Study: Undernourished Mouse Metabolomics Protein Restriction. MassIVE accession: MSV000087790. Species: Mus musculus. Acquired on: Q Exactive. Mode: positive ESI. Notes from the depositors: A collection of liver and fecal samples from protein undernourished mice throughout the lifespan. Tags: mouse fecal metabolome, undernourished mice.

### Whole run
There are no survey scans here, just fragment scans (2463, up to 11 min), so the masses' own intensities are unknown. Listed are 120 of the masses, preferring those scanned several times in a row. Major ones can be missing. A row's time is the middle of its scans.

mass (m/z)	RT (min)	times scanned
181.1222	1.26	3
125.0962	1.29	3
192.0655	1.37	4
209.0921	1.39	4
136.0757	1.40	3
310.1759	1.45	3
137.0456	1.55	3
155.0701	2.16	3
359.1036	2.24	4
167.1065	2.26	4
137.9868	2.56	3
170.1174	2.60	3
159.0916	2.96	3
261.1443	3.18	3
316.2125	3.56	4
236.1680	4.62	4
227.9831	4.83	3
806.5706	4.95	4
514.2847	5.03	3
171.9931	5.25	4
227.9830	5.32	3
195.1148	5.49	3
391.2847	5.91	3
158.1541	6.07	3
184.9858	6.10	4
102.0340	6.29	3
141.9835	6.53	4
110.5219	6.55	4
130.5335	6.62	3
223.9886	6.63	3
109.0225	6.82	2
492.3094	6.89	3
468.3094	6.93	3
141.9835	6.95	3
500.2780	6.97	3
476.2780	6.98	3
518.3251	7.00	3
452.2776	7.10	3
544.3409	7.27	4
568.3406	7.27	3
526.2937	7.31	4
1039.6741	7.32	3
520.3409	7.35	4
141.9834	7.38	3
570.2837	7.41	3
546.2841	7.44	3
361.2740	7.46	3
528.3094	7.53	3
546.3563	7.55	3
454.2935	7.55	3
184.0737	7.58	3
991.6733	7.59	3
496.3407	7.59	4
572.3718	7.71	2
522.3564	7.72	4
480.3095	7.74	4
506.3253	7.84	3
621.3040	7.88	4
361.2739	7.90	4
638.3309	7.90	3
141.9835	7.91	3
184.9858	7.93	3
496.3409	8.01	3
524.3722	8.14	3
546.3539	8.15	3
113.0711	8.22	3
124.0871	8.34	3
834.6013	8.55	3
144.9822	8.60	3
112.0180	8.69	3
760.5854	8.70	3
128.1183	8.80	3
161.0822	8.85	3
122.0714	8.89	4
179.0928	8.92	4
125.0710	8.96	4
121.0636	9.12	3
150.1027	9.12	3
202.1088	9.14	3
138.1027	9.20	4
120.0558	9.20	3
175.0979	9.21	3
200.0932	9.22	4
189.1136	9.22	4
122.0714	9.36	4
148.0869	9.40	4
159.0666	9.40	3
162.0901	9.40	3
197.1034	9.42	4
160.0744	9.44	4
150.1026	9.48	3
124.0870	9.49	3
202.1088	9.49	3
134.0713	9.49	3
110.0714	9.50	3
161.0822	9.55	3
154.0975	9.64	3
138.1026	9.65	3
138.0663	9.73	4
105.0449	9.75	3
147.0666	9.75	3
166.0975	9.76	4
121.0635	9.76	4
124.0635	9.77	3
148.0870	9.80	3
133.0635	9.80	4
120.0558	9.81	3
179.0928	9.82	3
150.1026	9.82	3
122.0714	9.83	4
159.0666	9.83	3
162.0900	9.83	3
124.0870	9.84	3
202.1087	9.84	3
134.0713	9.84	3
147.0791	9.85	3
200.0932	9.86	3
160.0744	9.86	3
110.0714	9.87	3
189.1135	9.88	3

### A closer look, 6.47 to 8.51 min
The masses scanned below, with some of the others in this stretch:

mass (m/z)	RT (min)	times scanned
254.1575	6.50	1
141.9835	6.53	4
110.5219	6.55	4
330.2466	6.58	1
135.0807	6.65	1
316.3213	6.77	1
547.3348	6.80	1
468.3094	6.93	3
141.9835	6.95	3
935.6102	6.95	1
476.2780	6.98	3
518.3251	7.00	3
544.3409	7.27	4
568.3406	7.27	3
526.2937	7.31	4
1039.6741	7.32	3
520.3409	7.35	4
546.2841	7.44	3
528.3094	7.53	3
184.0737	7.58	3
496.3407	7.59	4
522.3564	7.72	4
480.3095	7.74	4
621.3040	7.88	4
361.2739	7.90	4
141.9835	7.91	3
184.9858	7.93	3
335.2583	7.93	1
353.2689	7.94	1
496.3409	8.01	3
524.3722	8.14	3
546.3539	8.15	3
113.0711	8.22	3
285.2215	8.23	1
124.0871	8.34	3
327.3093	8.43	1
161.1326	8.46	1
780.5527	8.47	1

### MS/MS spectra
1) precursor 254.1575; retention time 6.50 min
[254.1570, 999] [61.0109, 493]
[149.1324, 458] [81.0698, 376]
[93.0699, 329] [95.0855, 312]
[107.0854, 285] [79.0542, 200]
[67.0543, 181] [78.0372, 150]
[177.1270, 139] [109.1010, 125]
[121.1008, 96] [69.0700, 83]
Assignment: The ion is C14H24NOS+. Estimated probability 0.99.
Fragment ions:
254.1570 C14H24NOS+ precursor
177.1270 C12H17O+
149.1324 C11H17+
121.1008 C9H13+
109.1010 C8H13+
107.0854 C8H11+
95.0855 C7H11+
93.0699 C7H9+
81.0698 C6H9+
79.0542 C6H7+
78.0372 C2H8NS+
69.0700 C5H9+
67.0543 C5H7+
61.0109 C2H5S+

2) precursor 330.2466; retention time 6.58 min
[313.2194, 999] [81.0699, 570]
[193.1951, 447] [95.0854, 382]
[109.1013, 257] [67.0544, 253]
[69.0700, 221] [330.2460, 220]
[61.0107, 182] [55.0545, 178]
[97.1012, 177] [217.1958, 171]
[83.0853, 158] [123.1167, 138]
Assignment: Level 4: C18H35NO2S | [M+H]+.
Fragment ions:
330.2460 C18H36NO2S+ precursor
313.2194 C18H33O2S+
217.1958 C16H25+
193.1951 C14H25+
123.1167 C9H15+
109.1013 C8H13+
97.1012 C7H13+
95.0854 C7H11+
83.0853 C6H11+
81.0699 C6H9+
69.0700 C5H9+
67.0544 C5H7+
61.0107 C2H5S+
55.0545 C4H7+

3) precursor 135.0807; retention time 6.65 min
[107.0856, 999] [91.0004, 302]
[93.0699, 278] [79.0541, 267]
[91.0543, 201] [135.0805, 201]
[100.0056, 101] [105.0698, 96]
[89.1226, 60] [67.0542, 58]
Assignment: The ion is C9H11O+. Estimated probability 1.00.
Fragment ions:
135.0805 C9H11O+ precursor
107.0856 C8H11+
105.0698 C8H9+
93.0699 C7H9+
91.0543 C7H7+
79.0541 C6H7+
67.0542 C5H7+

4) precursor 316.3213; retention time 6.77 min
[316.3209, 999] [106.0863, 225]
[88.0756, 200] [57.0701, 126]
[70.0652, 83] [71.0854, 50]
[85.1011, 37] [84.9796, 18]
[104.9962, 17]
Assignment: The ion is C19H42NO2+. Estimated probability 1.00.
Fragment ions:
316.3209 C19H42NO2+ precursor
85.1011 C6H13+
71.0854 C5H11+
57.0701 C4H9+

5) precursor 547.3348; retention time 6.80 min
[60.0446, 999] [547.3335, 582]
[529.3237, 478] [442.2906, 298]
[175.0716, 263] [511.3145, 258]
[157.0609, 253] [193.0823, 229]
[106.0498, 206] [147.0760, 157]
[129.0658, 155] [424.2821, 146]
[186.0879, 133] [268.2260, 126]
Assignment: C25H47N4O9+; most likely C25H46N4O9 as [M+H]+. No structure assigned. Estimated probability 0.94.
Fragment ions:
547.3335 C25H47N4O9+ precursor
529.3237 C25H45N4O8+
442.2906 C22H40N3O6+
193.0823 C6H13N2O5+
186.0879 C7H12N3O3+
175.0716 C6H11N2O4+
157.0609 C6H9N2O3+
147.0760 C5H11N2O3+
129.0658 C5H9N2O2+
106.0498 C3H8NO3+
60.0446 C2H6NO+
Candidates for C25H46N4O9 [M+H]+, with the chance of each:
CCCCCCCCCCCCCC(=O)NCC(=O)NC(CO)C(=O)NC(CO)C(=O)NC(CO)C(=O)O (in silico) (16%)
something else (84%)

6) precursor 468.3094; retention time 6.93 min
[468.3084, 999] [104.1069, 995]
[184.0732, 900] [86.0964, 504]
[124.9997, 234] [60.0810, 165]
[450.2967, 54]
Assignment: Level 3: LPC 14:0 | C22H46NO7P | [M+H]+. Branching and the place of the chain on the backbone are not determined.
Fragment ions:
468.3084 C22H47NO7P+ precursor
450.2967 C22H45NO6P+
184.0732 C5H15NO4P+
124.9997 C2H6O4P+
104.1069 C5H14NO+
86.0964 C5H12N+
60.0810 C3H10N+

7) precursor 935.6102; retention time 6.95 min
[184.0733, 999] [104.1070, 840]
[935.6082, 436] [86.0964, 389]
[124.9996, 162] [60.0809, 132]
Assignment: Comes out with scan 6, and the two masses fit one molecule, C22H46NO7P, as [M+H]+ there and [2M+H]+ here. So this ion is probably C44H93N2O14P2+.
Fragment ions:
935.6082 C44H93N2O14P2+ precursor
184.0733 C5H15NO4P+
124.9996 C2H6O4P+
104.1070 C5H14NO+
86.0964 C5H12N+
60.0809 C3H10N+

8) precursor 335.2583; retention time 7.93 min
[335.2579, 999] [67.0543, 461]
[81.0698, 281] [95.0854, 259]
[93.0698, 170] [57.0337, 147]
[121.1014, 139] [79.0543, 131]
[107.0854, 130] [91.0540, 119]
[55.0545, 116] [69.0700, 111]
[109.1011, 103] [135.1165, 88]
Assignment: The ion is C21H35O3+. Estimated probability 1.00.
Fragment ions:
335.2579 C21H35O3+ precursor
135.1165 C10H15+
121.1014 C9H13+
109.1011 C8H13+
107.0854 C8H11+
95.0854 C7H11+
93.0698 C7H9+
91.0540 C7H7+
81.0698 C6H9+
79.0543 C6H7+
69.0700 C5H9+
67.0543 C5H7+
57.0337 C3H5O+
55.0545 C4H7+

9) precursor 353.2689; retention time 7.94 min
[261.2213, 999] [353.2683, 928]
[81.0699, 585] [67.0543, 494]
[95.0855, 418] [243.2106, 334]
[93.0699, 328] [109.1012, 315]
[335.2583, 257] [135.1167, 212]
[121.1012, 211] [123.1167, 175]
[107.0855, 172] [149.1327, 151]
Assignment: [M+H]+ of MG 18:3, C21H36O4. Estimated probability 0.93.
Fragment ions:
353.2683 C21H37O4+ precursor
335.2583 C21H35O3+
261.2213 C18H29O+
243.2106 C18H27+
149.1327 C11H17+
135.1167 C10H15+
123.1167 C9H15+
121.1012 C9H13+
109.1012 C8H13+
107.0855 C8H11+
95.0855 C7H11+
93.0699 C7H9+
81.0699 C6H9+
67.0543 C5H7+

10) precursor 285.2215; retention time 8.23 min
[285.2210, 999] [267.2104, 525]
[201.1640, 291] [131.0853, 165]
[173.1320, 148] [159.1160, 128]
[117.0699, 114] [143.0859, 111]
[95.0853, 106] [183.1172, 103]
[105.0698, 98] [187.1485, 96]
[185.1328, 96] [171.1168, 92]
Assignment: The ion is C20H29O+. Estimated probability 1.00.
Fragment ions:
285.2210 C20H29O+ precursor
267.2104 C20H27+
201.1640 C15H21+
187.1485 C14H19+
185.1328 C14H17+
183.1172 C14H15+
173.1320 C13H17+
171.1168 C13H15+
159.1160 C12H15+
143.0859 C11H11+
131.0853 C10H11+
117.0699 C9H9+
105.0698 C8H9+
95.0853 C7H11+

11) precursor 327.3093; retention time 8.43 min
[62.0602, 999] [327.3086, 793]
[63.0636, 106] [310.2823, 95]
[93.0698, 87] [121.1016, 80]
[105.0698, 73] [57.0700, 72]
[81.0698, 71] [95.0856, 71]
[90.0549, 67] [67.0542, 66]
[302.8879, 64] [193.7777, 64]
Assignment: Low-mass fragments fit 121.1016 C9H13+, 105.0698 C8H9+, 95.0856 C7H11+, 93.0698 C7H9+, 90.0549 C3H8NO2+, 81.0698 C6H9+, 67.0542 C5H7+, 62.0602 C2H8NO+, 57.0700 C4H9+. No formula scored well. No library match.

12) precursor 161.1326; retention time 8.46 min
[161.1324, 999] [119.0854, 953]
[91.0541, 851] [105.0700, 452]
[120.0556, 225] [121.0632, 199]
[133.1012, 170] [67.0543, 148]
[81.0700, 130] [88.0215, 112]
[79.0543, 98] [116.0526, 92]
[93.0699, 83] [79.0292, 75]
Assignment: The ion is C12H17+. Estimated probability 1.00.
Fragment ions:
161.1324 C12H17+ precursor
133.1012 C10H13+
119.0854 C9H11+
105.0700 C8H9+
93.0699 C7H9+
91.0541 C7H7+
81.0700 C6H9+
79.0543 C6H7+
67.0543 C5H7+

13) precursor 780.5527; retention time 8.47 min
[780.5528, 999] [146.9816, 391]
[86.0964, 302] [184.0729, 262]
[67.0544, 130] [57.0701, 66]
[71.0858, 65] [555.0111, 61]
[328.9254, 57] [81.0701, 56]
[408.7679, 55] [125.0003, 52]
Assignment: [M+Na]+ of PC 34:2, C42H80NO8P. This ion alone may not settle the call. Estimated probability 0.93.
Fragment ions:
780.5528 C42H80NNaO8P+ precursor
146.9816 C2H5NaO4P+
86.0964 C5H12N+
81.0701 C6H9+
71.0858 C5H11+
67.0544 C5H7+
57.0701 C4H9+

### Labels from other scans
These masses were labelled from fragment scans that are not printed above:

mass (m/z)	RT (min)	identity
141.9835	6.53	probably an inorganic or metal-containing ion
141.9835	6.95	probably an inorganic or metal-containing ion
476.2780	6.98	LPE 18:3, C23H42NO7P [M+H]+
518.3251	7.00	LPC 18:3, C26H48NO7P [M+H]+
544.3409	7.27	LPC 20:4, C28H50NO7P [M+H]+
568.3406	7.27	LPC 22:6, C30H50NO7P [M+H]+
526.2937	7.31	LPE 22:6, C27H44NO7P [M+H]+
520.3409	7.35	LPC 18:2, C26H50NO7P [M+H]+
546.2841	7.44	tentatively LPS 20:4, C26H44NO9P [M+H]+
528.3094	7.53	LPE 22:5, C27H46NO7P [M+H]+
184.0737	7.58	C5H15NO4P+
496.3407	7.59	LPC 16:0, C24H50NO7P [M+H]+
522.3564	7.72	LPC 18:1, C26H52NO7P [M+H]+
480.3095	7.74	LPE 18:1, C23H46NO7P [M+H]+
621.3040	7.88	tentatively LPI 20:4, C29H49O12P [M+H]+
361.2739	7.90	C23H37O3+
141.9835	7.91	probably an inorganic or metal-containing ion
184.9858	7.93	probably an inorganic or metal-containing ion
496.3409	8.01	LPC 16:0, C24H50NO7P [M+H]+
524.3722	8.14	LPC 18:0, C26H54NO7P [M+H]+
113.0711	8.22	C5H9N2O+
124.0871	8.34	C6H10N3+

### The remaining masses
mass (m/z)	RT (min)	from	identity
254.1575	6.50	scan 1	C14H24NOS+
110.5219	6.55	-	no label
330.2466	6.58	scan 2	probably C18H35NO2S [M+H]+
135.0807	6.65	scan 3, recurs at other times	C9H11O+ (perhaps background, or a peak's tail)
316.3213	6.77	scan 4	C19H42NO2+
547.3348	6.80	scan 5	probably C25H46N4O9 [M+H]+
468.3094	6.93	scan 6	LPC 14:0, C22H46NO7P [M+H]+
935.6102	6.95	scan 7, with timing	probably [2M+H]+ of the molecule that gives 468.3094 (LPC 14:0)
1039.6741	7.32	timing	probably [2M+H]+ of the molecule that gives 520.3409 (LPC 18:2)
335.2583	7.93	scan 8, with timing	probably [M+H-H2O]+ of the molecule that gives 353.2689 (MG 18:3)
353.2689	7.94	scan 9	MG 18:3, C21H36O4 [M+H]+
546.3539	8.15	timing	probably [M+Na]+ of the molecule that gives 524.3722 (LPC 18:0)
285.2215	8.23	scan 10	C20H29O+
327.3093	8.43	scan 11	no label
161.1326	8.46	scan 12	C12H17+
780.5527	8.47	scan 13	likely PC 34:2, C42H80NO8P [M+Na]+

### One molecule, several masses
- At 6.93 min, 2 masses probably come from one molecule, LPC 14:0 (C22H46NO7P): 468.3094 [M+H]+ and 935.6102 [2M+H]+.
- At 7.35 min, 2 masses probably come from one molecule, LPC 18:2 (C26H50NO7P): 520.3409 [M+H]+ and 1039.6741 [2M+H]+.
- At 7.94 min, 2 masses probably come from one molecule, MG 18:3 (C21H36O4): 353.2689 [M+H]+ and 335.2583 [M+H-H2O]+.
- At 8.14 min, 2 masses probably come from one molecule, LPC 18:0 (C26H54NO7P): 524.3722 [M+H]+ and 546.3539 [M+Na]+.